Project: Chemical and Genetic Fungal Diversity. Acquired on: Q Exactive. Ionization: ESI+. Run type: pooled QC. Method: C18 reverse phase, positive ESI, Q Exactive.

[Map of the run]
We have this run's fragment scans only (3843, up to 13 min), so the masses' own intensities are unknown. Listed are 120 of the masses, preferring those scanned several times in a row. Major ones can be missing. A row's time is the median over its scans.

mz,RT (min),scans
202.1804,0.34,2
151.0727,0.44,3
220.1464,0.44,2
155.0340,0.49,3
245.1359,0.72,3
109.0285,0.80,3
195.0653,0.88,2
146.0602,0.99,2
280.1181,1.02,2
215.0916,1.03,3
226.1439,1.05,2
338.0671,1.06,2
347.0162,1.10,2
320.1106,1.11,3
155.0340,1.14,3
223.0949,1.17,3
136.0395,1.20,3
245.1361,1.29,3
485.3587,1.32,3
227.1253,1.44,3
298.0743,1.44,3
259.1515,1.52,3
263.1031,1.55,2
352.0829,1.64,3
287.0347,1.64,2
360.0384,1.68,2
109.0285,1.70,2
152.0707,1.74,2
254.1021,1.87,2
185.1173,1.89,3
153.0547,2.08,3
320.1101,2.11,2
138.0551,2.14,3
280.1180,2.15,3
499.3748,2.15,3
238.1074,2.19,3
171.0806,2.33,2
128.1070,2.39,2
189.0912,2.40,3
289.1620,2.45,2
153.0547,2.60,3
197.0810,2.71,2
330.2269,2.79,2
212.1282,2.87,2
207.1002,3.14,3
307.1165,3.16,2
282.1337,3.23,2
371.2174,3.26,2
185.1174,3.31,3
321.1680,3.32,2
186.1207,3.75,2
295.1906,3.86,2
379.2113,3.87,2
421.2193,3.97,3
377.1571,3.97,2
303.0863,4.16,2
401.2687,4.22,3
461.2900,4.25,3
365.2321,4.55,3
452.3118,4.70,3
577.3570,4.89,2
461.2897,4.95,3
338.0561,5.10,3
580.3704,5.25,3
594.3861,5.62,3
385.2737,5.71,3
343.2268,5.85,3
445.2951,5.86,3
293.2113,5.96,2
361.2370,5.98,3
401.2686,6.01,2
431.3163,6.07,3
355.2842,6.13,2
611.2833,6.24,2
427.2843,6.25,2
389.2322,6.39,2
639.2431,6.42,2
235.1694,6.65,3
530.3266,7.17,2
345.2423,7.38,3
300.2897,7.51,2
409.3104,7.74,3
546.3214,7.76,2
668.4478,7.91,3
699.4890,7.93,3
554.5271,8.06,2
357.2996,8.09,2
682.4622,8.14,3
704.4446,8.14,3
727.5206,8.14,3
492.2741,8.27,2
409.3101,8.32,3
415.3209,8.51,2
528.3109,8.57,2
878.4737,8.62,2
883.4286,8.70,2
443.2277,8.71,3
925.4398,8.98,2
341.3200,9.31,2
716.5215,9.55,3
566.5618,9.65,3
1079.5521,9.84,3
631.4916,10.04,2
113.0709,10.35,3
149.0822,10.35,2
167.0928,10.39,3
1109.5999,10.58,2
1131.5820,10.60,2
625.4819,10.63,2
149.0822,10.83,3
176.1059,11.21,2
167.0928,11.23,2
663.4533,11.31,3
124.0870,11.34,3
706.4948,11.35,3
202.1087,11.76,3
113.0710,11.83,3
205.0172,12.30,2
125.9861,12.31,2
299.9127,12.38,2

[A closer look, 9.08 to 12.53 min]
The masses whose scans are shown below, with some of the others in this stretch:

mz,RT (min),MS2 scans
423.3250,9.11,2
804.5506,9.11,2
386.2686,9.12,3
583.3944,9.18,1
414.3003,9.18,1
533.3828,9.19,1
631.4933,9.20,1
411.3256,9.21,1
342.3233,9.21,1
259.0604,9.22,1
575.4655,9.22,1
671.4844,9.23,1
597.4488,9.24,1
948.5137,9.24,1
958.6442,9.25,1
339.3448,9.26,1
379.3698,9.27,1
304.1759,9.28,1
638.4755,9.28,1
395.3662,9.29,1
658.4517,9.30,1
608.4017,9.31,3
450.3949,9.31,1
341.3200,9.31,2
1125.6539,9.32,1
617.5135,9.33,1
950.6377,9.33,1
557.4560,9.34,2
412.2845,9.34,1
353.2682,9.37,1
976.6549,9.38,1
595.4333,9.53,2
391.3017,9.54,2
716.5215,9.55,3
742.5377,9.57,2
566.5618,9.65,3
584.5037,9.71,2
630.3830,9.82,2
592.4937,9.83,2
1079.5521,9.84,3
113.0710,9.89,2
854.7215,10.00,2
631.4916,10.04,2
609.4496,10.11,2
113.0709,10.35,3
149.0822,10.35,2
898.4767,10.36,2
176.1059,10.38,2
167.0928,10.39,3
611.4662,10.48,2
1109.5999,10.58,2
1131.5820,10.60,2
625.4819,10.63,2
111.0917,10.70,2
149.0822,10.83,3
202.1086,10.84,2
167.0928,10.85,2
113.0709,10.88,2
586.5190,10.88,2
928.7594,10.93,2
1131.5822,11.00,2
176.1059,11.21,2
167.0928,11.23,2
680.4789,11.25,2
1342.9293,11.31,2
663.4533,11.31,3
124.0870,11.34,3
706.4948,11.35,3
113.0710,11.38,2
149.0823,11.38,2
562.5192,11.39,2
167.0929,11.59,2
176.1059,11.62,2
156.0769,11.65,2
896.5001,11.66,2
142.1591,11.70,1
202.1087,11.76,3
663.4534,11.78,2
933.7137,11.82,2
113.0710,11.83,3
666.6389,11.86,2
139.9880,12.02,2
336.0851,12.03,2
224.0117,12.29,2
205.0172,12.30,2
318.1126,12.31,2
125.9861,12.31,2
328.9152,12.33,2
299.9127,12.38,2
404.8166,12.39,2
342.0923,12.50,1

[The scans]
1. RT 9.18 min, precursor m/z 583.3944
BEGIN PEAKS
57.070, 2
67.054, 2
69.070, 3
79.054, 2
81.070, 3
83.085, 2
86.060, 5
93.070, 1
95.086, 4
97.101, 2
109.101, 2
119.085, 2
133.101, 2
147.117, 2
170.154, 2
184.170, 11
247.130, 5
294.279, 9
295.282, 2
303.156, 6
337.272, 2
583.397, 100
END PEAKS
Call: Ion formula C34H56NaO6+; adduct and structure open. This ion alone may not settle the call.
Annotated peaks: 57.070 C4H9+; 67.054 C5H7+; 69.070 C5H9+; 79.054 C6H7+; 81.070 C6H9+; 83.085 C6H11+; 93.070 C7H9+; 95.086 C7H11+; 97.101 C7H13+; 109.101 C8H13+; 119.085 C9H11+; 133.101 C10H13+; 147.117 C11H15+; 247.130 C13H20NaO3+; 303.156 C16H24NaO4+; 337.272 C19H38NaO3+; 583.397 C34H56NaO6+ (precursor)

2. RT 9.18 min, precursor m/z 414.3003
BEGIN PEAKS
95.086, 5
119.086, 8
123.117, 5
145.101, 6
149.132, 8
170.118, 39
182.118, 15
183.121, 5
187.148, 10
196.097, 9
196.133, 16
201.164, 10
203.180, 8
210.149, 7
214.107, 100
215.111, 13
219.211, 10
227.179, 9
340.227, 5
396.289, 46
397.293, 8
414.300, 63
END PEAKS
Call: Likely formula C26H39NO3 ([M+H]+, ion C26H40NO3+).
Chance of each structure for C26H39NO3 [M+H]+: CC=C(C)C1C=CC2CC(C)CC(C)C2C1C(O)=C1C(=O)C(C(C)CC)N(C)C1=O (28%); Trichobotrysin E, CC=C(C)C1C(C)=CC2CCCC(C)C2C1C(O)=C1C(=O)C(C(C)CC)N(C)C1=O (17%); none of these (55%)
Annotated peaks: 95.086 C7H11+; 119.086 C9H11+; 123.117 C9H15+; 145.101 C11H13+; 149.132 C11H17+; 170.118 C9H16NO2+; 182.118 C10H16NO2+; 187.148 C14H19+; 196.097 C10H14NO3+; 196.133 C11H18NO2+; 201.164 C15H21+; 203.180 C15H23+; 210.149 C12H20NO2+; 219.211 C16H27+ loss of C10H13NO3; 227.179 C17H23+ loss of C9H17NO3; 340.227 C22H30NO2+ loss of C4H10O; 396.289 C26H38NO2+ loss of H2O; 414.300 C26H40NO3+ (precursor)

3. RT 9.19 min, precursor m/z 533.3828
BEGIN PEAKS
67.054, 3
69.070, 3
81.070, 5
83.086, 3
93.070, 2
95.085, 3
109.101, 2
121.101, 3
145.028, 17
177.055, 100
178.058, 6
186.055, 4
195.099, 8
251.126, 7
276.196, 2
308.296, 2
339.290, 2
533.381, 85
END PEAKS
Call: Ion formula C32H53O6+; adduct and structure open. A better scan would help confirm this.
Annotated peaks: 81.070 C6H9+; 145.028 C9H5O2+; 177.055 C10H9O3+; 533.381 C32H53O6+ (precursor)

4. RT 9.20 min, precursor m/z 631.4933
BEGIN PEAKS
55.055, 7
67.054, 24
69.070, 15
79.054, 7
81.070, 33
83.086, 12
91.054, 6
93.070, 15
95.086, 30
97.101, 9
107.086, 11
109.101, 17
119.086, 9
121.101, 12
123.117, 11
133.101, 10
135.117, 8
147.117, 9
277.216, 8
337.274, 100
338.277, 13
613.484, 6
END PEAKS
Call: Ion formula probably C39H67O6+.
Annotated peaks: 55.055 C4H7+; 67.054 C5H7+; 69.070 C5H9+; 79.054 C6H7+; 81.070 C6H9+; 83.086 C6H11+; 91.054 C7H7+; 93.070 C7H9+; 95.086 C7H11+; 97.101 C7H13+; 107.086 C8H11+; 109.101 C8H13+; 119.086 C9H11+; 121.101 C9H13+; 123.117 C9H15+; 133.101 C10H13+; 135.117 C10H15+; 147.117 C11H15+; 277.216 C18H29O2+; 337.274 C21H37O3+; 613.484 C39H65O5+ loss of H2O

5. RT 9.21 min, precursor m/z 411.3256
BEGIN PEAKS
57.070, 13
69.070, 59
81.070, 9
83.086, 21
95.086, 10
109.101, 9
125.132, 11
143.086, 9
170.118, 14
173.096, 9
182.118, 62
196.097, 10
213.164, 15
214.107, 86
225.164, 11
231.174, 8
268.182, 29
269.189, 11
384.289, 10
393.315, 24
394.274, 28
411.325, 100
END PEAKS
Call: Ion formula C28H43O2+; adduct and structure open. Class: Steroids and steroid derivatives. A better scan would help confirm this.
Chance of each structure for C28H44O3 [M+H-H2O]+: Ergosterol peroxide, CC(C)C(C)C=CC(C)C1CCC2C1(C)CCC1C23C=CC2(CC(O)CCC12C)OO3 (8%); CC(C)C(C)C=CC(C)C1CCC2C(=CC3OOCC4=C3CC(O)CC4)CCCC21C (4%); none of these (88%)
Annotated peaks: 57.070 C4H9+; 69.070 C5H9+; 81.070 C6H9+; 83.086 C6H11+; 95.086 C7H11+; 109.101 C8H13+; 125.132 C9H17+; 143.086 C11H11+; 173.096 C12H13O+; 213.164 C16H21+ loss of C12H22O2; 225.164 C17H21+ loss of C11H22O2; 231.174 C16H23O+ loss of C12H20O; 268.182 C19H24O+•; 393.315 C28H41O+ loss of H2O; 411.325 C28H43O2+ (precursor)

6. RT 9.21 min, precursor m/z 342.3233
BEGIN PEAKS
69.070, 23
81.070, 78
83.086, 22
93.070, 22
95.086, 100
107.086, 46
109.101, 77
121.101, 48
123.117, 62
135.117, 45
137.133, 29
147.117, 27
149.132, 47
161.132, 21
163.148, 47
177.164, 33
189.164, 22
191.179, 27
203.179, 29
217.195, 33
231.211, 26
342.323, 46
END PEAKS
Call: Ion formula probably C25H41+. The selected precursor is its M+1 isotope peak.

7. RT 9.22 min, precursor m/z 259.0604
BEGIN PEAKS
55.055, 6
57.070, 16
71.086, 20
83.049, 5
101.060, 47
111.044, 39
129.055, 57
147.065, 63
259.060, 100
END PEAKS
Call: Ion formula probably C14H11O5+.

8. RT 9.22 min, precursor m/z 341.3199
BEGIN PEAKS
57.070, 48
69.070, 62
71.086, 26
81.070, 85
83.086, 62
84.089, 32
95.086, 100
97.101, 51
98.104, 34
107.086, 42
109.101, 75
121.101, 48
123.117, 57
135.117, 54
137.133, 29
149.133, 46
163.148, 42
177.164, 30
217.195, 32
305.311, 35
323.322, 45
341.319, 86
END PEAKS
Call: Ion formula C25H41+; adduct and structure open. A better scan would help confirm this.
Annotated peaks: 57.070 C4H9+; 69.070 C5H9+; 71.086 C5H11+; 81.070 C6H9+; 83.086 C6H11+; 95.086 C7H11+; 97.101 C7H13+; 107.086 C8H11+; 109.101 C8H13+; 121.101 C9H13+; 123.117 C9H15+; 135.117 C10H15+; 137.133 C10H17+; 149.133 C11H17+ loss of C14H24; 163.148 C12H19+ loss of C13H22; 177.164 C13H21+ loss of C12H20; 217.195 C16H25+ loss of C9H16; 341.319 C25H41+ (precursor)

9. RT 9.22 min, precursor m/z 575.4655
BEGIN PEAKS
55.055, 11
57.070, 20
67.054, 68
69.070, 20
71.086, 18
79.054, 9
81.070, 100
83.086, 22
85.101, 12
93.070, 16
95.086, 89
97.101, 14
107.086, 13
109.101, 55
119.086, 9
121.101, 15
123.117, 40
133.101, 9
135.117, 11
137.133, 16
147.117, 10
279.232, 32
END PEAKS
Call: Ion formula probably C36H63O5+.
Annotated peaks: 55.055 C4H7+; 57.070 C4H9+; 67.054 C5H7+; 69.070 C5H9+; 71.086 C5H11+; 79.054 C6H7+; 81.070 C6H9+; 83.086 C6H11+; 85.101 C6H13+; 93.070 C7H9+; 95.086 C7H11+; 97.101 C7H13+; 107.086 C8H11+; 109.101 C8H13+; 119.086 C9H11+; 121.101 C9H13+; 123.117 C9H15+; 133.101 C10H13+; 135.117 C10H15+; 137.133 C10H17+; 147.117 C11H15+; 279.232 C18H31O2+

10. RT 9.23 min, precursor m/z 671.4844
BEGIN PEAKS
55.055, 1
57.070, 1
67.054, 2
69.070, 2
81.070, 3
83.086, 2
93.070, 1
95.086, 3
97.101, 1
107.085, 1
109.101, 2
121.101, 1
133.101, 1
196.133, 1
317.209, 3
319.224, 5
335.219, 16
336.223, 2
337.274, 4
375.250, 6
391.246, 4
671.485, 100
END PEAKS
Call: Ion formula probably C39H68NaO7+.
Annotated peaks: 55.055 C4H7+; 57.070 C4H9+; 67.054 C5H7+; 69.070 C5H9+; 81.070 C6H9+; 83.086 C6H11+; 93.070 C7H9+; 95.086 C7H11+; 97.101 C7H13+; 107.085 C8H11+; 109.101 C8H13+; 121.101 C9H13+; 133.101 C10H13+; 317.209 C18H30NaO3+; 319.224 C18H32NaO3+; 335.219 C18H32NaO4+; 337.274 C21H37O3+; 375.250 C21H36NaO4+; 391.246 C21H36NaO5+; 671.485 C39H68NaO7+ (precursor)

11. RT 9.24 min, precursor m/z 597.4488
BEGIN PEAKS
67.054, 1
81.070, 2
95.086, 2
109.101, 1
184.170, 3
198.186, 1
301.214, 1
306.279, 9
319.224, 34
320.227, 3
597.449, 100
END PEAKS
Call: Ion formula probably C36H62NaO5+.
Chance of each structure for C36H62O5 [M+Na]+: CCC=CCC=CCC(O)CCCCCCCCC(=O)OC(CC=CCC=CCC)CCCCCCCCC(=O)O (18%); CCCCCC1OC1CC=CCCCCCCCC(=O)OC(=O)CCCCCCCC=CCC1OC1CCCCC (in silico) (4%); none of these (78%)
Annotated peaks: 81.070 C6H9+; 95.086 C7H11+; 319.224 C18H32NaO3+; 597.449 C36H62NaO5+ (precursor)

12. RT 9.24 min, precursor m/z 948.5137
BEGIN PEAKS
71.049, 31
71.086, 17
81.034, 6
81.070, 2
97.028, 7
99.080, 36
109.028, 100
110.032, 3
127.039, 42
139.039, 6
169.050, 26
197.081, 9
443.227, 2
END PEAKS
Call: Ion formula probably C46H78NO19+.
Annotated peaks: 71.049 C4H7O+; 71.086 C5H11+; 81.034 C5H5O+; 97.028 C5H5O2+; 99.080 C6H11O+; 109.028 C6H5O2+; 127.039 C6H7O3+; 139.039 C7H7O3+; 169.050 C8H9O4+; 197.081 C10H13O4+

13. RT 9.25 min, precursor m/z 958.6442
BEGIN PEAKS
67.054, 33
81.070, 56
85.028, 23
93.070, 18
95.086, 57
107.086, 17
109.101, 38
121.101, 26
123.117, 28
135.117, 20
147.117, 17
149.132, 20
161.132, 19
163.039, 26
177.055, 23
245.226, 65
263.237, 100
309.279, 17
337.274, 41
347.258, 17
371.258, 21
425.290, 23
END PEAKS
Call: By mass alone: 161.132 C12H17+, 149.132 C11H17+, 147.117 C11H15+, 135.117 C10H15+, 123.117 C9H15+, 121.101 C9H13+, 109.101 C8H13+, 107.086 C8H11+, 95.086 C7H11+, 93.070 C7H9+, 85.028 C4H5O2+, 81.070 C6H9+, 67.054 C5H7+. Formula: undetermined. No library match.

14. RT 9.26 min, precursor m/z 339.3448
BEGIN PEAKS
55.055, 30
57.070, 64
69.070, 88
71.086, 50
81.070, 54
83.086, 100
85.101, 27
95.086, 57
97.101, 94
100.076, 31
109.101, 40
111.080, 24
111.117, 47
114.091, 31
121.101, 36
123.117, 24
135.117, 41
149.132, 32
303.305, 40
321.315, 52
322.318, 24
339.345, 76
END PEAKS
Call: Likely formula C22H43NO ([M+H]+, ion C22H44NO+). The selected precursor is its M+1 isotope peak.

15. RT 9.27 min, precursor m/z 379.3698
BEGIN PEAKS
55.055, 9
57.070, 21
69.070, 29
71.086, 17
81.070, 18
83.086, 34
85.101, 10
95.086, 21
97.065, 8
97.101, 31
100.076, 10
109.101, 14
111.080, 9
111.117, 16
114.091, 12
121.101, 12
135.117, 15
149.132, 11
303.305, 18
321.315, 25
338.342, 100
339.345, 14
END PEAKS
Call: By mass alone: 149.132 C11H17+, 135.117 C10H15+, 121.101 C9H13+, 114.091 C6H12NO+, 111.117 C8H15+, 111.080 C7H11O+, 109.101 C8H13+, 100.076 C5H10NO+, 97.101 C7H13+, 97.065 C6H9O+, 95.086 C7H11+, 85.101 C6H13+, 83.086 C6H11+, 81.070 C6H9+, 71.086 C5H11+, 69.070 C5H9+, 57.070 C4H9+, 55.055 C4H7+. Formula: undetermined. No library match.

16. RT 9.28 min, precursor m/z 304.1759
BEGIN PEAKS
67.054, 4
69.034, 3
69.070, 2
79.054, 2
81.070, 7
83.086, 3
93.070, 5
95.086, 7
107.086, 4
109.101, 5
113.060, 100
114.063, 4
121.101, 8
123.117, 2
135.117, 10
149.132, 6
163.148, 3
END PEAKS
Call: Tentatively C=C(C)C(=O)OCCOCCOCCOC(=O)C(=C)C (C14H22O6, [M+NH4]+). Class: Carboxylic acids and derivatives.
Chance of each structure for C14H22O6 [M+NH4]+: C=C(C)C(=O)OCCOCCOCCOC(=O)C(=C)C (68%); none of these (32%)
Annotated peaks: 81.070 C6H9+; 93.070 C7H9+; 95.086 C7H11+; 107.086 C8H11+ loss of C6H15NO6; 109.101 C8H13+ loss of C6H13NO6; 113.060 C6H9O2+ loss of C8H17NO4; 121.101 C9H13+ loss of C5H13NO6; 135.117 C10H15+ loss of C4H11NO6; 149.132 C11H17+ loss of C3H9NO6

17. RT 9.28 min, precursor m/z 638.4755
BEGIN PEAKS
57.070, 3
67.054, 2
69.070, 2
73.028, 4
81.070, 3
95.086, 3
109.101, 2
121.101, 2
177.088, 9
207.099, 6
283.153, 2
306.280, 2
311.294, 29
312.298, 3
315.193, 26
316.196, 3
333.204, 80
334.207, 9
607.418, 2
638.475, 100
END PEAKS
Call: Ion formula probably C38H65NNaO5+. This ion alone may not settle the call.
Annotated peaks: 73.028 C3H5O2+; 95.086 C7H11+; 177.088 C9H14NaO2+; 207.099 C10H16NaO3+; 311.294 C20H39O2+; 315.193 C18H28NaO3+; 333.204 C18H30NaO4+; 638.475 C38H65NNaO5+ (precursor)

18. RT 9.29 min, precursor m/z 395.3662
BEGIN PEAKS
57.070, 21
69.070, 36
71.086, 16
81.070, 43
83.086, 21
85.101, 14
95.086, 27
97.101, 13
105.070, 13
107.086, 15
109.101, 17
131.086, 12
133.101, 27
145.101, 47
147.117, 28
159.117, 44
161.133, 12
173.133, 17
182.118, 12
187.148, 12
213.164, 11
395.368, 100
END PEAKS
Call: Likely formula C29H50O2 ([M+H-2H2O]+, ion C29H47+).
Annotated peaks: 57.070 C4H9+; 69.070 C5H9+; 71.086 C5H11+; 81.070 C6H9+; 83.086 C6H11+; 85.101 C6H13+; 95.086 C7H11+; 97.101 C7H13+; 105.070 C8H9+; 107.086 C8H11+; 109.101 C8H13+; 131.086 C10H11+; 133.101 C10H13+; 145.101 C11H13+; 147.117 C11H15+; 159.117 C12H15+; 161.133 C12H17+; 173.133 C13H17+; 187.148 C14H19+; 213.164 C16H21+ loss of C13H26; 395.368 C29H47+ (precursor)

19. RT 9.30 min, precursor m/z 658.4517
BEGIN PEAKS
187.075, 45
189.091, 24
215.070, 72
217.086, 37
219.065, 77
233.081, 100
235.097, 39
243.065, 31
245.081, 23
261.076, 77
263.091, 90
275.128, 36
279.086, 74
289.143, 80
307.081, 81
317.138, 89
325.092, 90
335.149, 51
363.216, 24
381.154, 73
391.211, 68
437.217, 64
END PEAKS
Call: Ion formula probably C35H64NO10+.
Annotated peaks: 187.075 C12H11O2+; 189.091 C12H13O2+; 215.070 C13H11O3+; 217.086 C13H13O3+; 219.065 C12H11O4+; 233.081 C13H13O4+; 235.097 C13H15O4+; 243.065 C14H11O4+; 245.081 C14H13O4+; 261.076 C14H13O5+; 263.091 C14H15O5+; 275.128 C16H19O4+; 279.086 C14H15O6+; 289.143 C17H21O4+; 307.081 C15H15O7+; 317.138 C18H21O5+; 325.092 C15H17O8+; 335.149 C18H23O6+

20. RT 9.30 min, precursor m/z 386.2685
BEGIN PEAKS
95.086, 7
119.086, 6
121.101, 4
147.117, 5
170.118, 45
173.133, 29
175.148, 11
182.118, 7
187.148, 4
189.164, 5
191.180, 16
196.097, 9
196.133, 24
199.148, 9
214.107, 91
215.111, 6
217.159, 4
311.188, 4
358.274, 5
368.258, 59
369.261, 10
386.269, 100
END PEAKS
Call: Likely formula C24H35NO3 ([M+H]+, ion C24H36NO3+).
Annotated peaks: 95.086 C7H11+; 119.086 C9H11+; 121.101 C9H13+; 147.117 C11H15+; 170.118 C9H16NO2+; 173.133 C13H17+; 175.148 C13H19+; 182.118 C10H16NO2+; 189.164 C14H21+ loss of C10H15NO3; 191.180 C14H23+ loss of C10H13NO3; 196.097 C10H14NO3+ loss of C14H22; 196.133 C11H18NO2+ loss of C13H18O; 199.148 C15H19+ loss of C9H17NO3; 217.159 C15H21O+ loss of C9H15NO2; 358.274 C23H36NO2+ loss of CO; 368.258 C24H34NO2+ loss of H2O; 386.269 C24H36NO3+ (precursor)

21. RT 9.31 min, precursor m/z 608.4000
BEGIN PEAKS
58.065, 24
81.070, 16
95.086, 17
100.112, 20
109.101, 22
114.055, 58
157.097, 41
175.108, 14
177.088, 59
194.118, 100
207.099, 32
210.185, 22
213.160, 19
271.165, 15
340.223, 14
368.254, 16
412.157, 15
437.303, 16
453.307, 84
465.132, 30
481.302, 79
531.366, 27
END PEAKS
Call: By mass alone: 157.097 C7H13N2O2+, 114.055 C5H8NO2+, 109.101 C8H13+, 100.112 C6H14N+, 95.086 C7H11+, 81.070 C6H9+, 58.065 C3H8N+. Formula: undetermined. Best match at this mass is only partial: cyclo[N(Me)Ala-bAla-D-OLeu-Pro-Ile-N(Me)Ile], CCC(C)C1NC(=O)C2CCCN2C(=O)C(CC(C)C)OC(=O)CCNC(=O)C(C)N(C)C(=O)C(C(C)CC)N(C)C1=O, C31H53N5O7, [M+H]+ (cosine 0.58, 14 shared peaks).

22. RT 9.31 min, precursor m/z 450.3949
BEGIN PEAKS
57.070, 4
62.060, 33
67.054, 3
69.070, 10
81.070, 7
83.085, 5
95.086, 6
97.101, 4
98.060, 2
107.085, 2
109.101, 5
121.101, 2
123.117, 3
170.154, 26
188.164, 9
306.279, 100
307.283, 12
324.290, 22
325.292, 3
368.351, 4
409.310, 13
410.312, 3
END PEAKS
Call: Likely formula C28H51NO3 ([M+H]+, ion C28H52NO3+). Class: Fatty Acyls.
Chance of each structure for C28H51NO3 [M+H]+: CCCCCC=CCC=CCCCCCCCC(=O)NCCOC(=O)CCCCCCC (in silico) (15%); none of these (85%)
Annotated peaks: 57.070 C4H9+; 62.060 C2H8NO+; 69.070 C5H9+; 81.070 C6H9+; 83.085 C6H11+; 95.086 C7H11+; 109.101 C8H13+; 170.154 C10H20NO+; 188.164 C10H22NO2+; 306.279 C20H36NO+ loss of C8H16O2; 324.290 C20H38NO2+ loss of C8H14O

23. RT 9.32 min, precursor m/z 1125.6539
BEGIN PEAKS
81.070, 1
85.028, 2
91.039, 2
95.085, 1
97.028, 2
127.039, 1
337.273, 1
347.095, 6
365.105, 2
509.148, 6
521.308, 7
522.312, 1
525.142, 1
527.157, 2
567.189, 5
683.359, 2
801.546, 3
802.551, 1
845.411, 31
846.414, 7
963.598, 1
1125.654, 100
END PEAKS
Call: By mass alone: 97.028 C5H5O2+, 91.039 C3H7O3+, 85.028 C4H5O2+. Formula: undetermined. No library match.

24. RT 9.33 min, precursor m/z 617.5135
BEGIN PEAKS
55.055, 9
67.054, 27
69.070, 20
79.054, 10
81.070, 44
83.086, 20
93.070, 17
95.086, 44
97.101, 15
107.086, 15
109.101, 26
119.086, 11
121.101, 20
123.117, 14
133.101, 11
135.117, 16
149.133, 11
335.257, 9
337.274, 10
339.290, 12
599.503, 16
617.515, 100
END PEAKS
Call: Ion formula probably C39H69O5+.
Annotated peaks: 55.055 C4H7+; 67.054 C5H7+; 69.070 C5H9+; 79.054 C6H7+; 81.070 C6H9+; 83.086 C6H11+; 93.070 C7H9+; 95.086 C7H11+; 97.101 C7H13+; 107.086 C8H11+; 109.101 C8H13+; 119.086 C9H11+; 121.101 C9H13+; 123.117 C9H15+; 133.101 C10H13+; 135.117 C10H15+; 149.133 C11H17+; 335.257 C21H35O3+; 337.274 C21H37O3+; 339.290 C21H39O3+; 599.503 C39H67O4+ loss of H2O; 617.515 C39H69O5+ (precursor)

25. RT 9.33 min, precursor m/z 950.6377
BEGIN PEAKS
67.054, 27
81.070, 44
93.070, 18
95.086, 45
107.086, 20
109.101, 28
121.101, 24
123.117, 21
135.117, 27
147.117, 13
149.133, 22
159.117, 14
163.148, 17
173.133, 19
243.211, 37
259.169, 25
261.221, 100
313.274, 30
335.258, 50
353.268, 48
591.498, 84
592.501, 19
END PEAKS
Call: By mass alone: 173.133 C13H17+, 163.148 C12H19+, 159.117 C12H15+, 149.133 C11H17+, 147.117 C11H15+, 135.117 C10H15+, 123.117 C9H15+, 121.101 C9H13+, 109.101 C8H13+, 107.086 C8H11+, 95.086 C7H11+, 93.070 C7H9+, 81.070 C6H9+, 67.054 C5H7+. Formula: undetermined. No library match.

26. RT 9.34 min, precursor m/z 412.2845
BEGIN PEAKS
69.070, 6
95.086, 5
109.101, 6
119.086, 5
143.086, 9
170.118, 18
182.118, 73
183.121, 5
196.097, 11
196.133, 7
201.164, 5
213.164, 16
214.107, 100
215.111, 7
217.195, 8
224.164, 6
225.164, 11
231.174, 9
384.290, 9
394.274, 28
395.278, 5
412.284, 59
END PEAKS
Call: Ion formula C26H38NO3+; adduct and structure open.
Annotated peaks: 69.070 C5H9+; 95.086 C7H11+; 109.101 C8H13+; 119.086 C9H11+; 143.086 C11H11+; 170.118 C9H16NO2+; 182.118 C10H16NO2+; 196.097 C10H14NO3+; 196.133 C11H18NO2+; 201.164 C15H21+; 213.164 C16H21+ loss of C10H17NO3; 217.195 C16H25+ loss of C10H13NO3; 224.164 C13H22NO2+ loss of C13H16O; 225.164 C17H21+ loss of C9H17NO3; 231.174 C16H23O+ loss of C10H15NO2; 384.290 C25H38NO2+ loss of CO; 394.274 C26H36NO2+ loss of H2O; 412.284 C26H38NO3+ (precursor)

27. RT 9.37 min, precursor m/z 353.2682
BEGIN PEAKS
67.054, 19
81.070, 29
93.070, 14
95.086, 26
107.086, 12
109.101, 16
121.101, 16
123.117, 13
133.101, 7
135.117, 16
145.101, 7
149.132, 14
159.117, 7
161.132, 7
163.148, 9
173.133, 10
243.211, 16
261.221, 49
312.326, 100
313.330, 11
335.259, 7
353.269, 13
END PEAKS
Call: Ion formula C21H37O4+; adduct and structure open.
Annotated peaks: 67.054 C5H7+; 81.070 C6H9+; 93.070 C7H9+; 95.086 C7H11+; 107.086 C8H11+; 109.101 C8H13+; 121.101 C9H13+; 123.117 C9H15+; 133.101 C10H13+; 135.117 C10H15+; 145.101 C11H13+; 149.132 C11H17+; 159.117 C12H15+; 161.132 C12H17+ loss of C9H20O4; 163.148 C12H19+ loss of C9H18O4; 173.133 C13H17+; 243.211 C18H27+; 261.221 C18H29O+ loss of C3H8O3; 335.259 C21H35O3+ loss of H2O; 353.269 C21H37O4+ (precursor)

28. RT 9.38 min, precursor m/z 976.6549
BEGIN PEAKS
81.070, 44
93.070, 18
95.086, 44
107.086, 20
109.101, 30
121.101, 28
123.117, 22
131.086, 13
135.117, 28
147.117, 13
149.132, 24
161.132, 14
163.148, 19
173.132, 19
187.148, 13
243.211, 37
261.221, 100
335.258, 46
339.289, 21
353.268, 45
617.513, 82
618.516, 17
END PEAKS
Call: By mass alone: 173.132 C13H17+, 163.148 C12H19+, 161.132 C12H17+, 149.132 C11H17+, 147.117 C11H15+, 135.117 C10H15+, 131.086 C10H11+, 123.117 C9H15+, 121.101 C9H13+, 109.101 C8H13+, 107.086 C8H11+, 95.086 C7H11+, 93.070 C7H9+, 81.070 C6H9+. Formula: undetermined. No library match.

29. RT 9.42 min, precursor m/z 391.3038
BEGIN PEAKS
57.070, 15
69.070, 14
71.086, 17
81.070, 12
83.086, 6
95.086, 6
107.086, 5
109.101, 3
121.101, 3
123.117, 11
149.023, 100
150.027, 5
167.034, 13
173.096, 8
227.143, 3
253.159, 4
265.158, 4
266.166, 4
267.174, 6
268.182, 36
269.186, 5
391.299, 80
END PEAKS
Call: By mass alone: 123.117 C9H15+, 107.086 C8H11+, 95.086 C7H11+, 83.086 C6H11+, 81.070 C6H9+, 71.086 C5H11+, 69.070 C5H9+, 57.070 C4H9+. Formula: undetermined. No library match.

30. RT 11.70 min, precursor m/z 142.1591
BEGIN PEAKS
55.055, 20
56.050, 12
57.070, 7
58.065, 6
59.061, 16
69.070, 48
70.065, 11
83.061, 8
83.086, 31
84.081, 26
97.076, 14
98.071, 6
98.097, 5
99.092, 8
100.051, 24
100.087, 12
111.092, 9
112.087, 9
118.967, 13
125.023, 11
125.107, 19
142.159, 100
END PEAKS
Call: Ion formula C9H20N+; adduct and structure open.
Annotated peaks: 55.055 C4H7+ loss of C5H13N; 56.050 C3H6N+ loss of C6H14; 57.070 C4H9+ loss of C5H11N; 58.065 C3H8N+ loss of C6H12; 69.070 C5H9+ loss of C4H11N; 70.065 C4H8N+ loss of C5H12; 83.086 C6H11+ loss of C3H9N; 84.081 C5H10N+ loss of C4H10; 98.097 C6H12N+ loss of C3H8; 142.159 C9H20N+ (precursor)

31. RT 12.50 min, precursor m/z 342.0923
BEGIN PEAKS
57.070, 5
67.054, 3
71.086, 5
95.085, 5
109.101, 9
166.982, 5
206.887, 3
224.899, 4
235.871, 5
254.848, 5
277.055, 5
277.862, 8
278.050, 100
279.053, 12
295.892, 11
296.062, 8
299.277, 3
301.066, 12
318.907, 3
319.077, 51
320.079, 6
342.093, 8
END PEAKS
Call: By mass alone: 109.101 C8H13+, 95.085 C7H11+, 57.070 C4H9+. Formula: undetermined. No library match.

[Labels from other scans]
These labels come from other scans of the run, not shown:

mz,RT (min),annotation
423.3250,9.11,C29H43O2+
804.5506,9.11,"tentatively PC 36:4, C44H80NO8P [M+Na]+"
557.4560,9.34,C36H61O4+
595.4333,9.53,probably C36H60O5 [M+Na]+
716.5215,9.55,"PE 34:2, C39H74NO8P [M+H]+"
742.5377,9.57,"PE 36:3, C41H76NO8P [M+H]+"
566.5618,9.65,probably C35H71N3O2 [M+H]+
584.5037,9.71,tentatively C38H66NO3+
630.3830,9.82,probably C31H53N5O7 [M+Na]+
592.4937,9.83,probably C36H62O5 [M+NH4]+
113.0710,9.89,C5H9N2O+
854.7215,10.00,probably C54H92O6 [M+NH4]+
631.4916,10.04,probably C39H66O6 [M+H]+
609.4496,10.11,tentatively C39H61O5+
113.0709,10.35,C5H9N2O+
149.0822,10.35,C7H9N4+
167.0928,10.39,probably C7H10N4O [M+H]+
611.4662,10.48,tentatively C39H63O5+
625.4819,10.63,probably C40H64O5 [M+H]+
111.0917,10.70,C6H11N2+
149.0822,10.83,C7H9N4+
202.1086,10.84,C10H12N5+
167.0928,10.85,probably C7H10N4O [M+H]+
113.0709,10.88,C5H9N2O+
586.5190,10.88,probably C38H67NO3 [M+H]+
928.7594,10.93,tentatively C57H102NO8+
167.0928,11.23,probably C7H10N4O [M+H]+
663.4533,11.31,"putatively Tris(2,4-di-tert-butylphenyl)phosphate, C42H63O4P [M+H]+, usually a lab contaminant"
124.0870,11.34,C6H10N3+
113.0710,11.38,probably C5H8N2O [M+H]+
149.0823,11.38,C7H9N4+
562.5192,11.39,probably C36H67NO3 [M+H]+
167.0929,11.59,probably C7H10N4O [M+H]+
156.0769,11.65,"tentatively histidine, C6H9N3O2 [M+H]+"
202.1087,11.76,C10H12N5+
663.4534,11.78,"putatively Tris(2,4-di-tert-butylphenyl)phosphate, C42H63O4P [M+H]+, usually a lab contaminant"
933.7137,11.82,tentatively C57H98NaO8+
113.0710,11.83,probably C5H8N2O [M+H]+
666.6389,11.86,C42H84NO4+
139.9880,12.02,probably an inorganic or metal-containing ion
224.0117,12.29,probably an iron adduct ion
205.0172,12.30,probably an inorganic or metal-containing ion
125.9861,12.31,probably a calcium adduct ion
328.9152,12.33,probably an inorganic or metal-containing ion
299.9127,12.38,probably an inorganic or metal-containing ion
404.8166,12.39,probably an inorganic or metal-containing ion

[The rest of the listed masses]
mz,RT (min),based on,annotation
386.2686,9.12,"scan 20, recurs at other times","probably C24H35NO3 [M+H]+ (perhaps background, or a peak's tail)"
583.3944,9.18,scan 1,probably C34H56NaO6+
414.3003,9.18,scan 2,probably C26H39NO3 [M+H]+
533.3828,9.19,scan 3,probably C32H53O6+
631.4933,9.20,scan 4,tentatively C39H67O6+
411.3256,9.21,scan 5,probably C28H43O2+
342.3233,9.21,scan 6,perhaps an isotope peak of C25H41+
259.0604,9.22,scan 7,tentatively C14H11O5+
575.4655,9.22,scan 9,tentatively C36H63O5+
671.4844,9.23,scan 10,tentatively C39H68NaO7+
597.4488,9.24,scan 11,tentatively C36H62NaO5+
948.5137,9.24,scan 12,tentatively C46H78NO19+
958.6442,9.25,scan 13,unlabelled
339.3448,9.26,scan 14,perhaps an isotope peak of C22H44NO+
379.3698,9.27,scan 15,unlabelled
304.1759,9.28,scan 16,"tentatively C=C(C)C(=O)OCCOCCOCCOC(=O)C(=C)C, C14H22O6 [M+NH4]+, usually a lab contaminant"
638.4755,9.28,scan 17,tentatively C38H65NNaO5+
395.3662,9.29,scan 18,probably C29H50O2 [M+H-2H2O]+
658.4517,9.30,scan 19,tentatively C35H64NO10+
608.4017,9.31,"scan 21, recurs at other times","unlabelled (perhaps background, or a peak's tail)"
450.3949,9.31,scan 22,probably C28H51NO3 [M+H]+
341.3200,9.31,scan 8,probably C25H41+
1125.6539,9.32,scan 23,unlabelled
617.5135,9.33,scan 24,tentatively C39H69O5+
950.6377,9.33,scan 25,unlabelled
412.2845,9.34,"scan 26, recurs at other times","C26H38NO3+ (perhaps background, or a peak's tail)"
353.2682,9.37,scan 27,C21H37O4+
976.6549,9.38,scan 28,unlabelled
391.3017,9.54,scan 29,unlabelled
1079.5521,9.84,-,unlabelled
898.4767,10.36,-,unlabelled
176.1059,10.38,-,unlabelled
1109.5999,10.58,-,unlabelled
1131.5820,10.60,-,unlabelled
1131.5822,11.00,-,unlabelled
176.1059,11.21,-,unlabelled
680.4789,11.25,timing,"probably [M+NH4]+ of the molecule that gives 663.4533 (putatively Tris(2,4-di-tert-butylphenyl)phosphate), usually a lab contaminant"
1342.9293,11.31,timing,"probably [2M+NH4]+ of the molecule that gives 663.4533 (putatively Tris(2,4-di-tert-butylphenyl)phosphate), usually a lab contaminant"
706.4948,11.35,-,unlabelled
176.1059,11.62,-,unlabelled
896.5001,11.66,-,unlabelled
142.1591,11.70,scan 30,C9H20N+
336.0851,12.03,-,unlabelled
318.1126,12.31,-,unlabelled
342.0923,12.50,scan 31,unlabelled

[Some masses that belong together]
- At 11.31 min, 3 masses probably come from one molecule, putatively Tris(2,4-di-tert-butylphenyl)phosphate (C42H63O4P), usually a lab contaminant: 663.4533 [M+H]+, 680.4789 [M+NH4]+ and 1342.9293 [2M+NH4]+.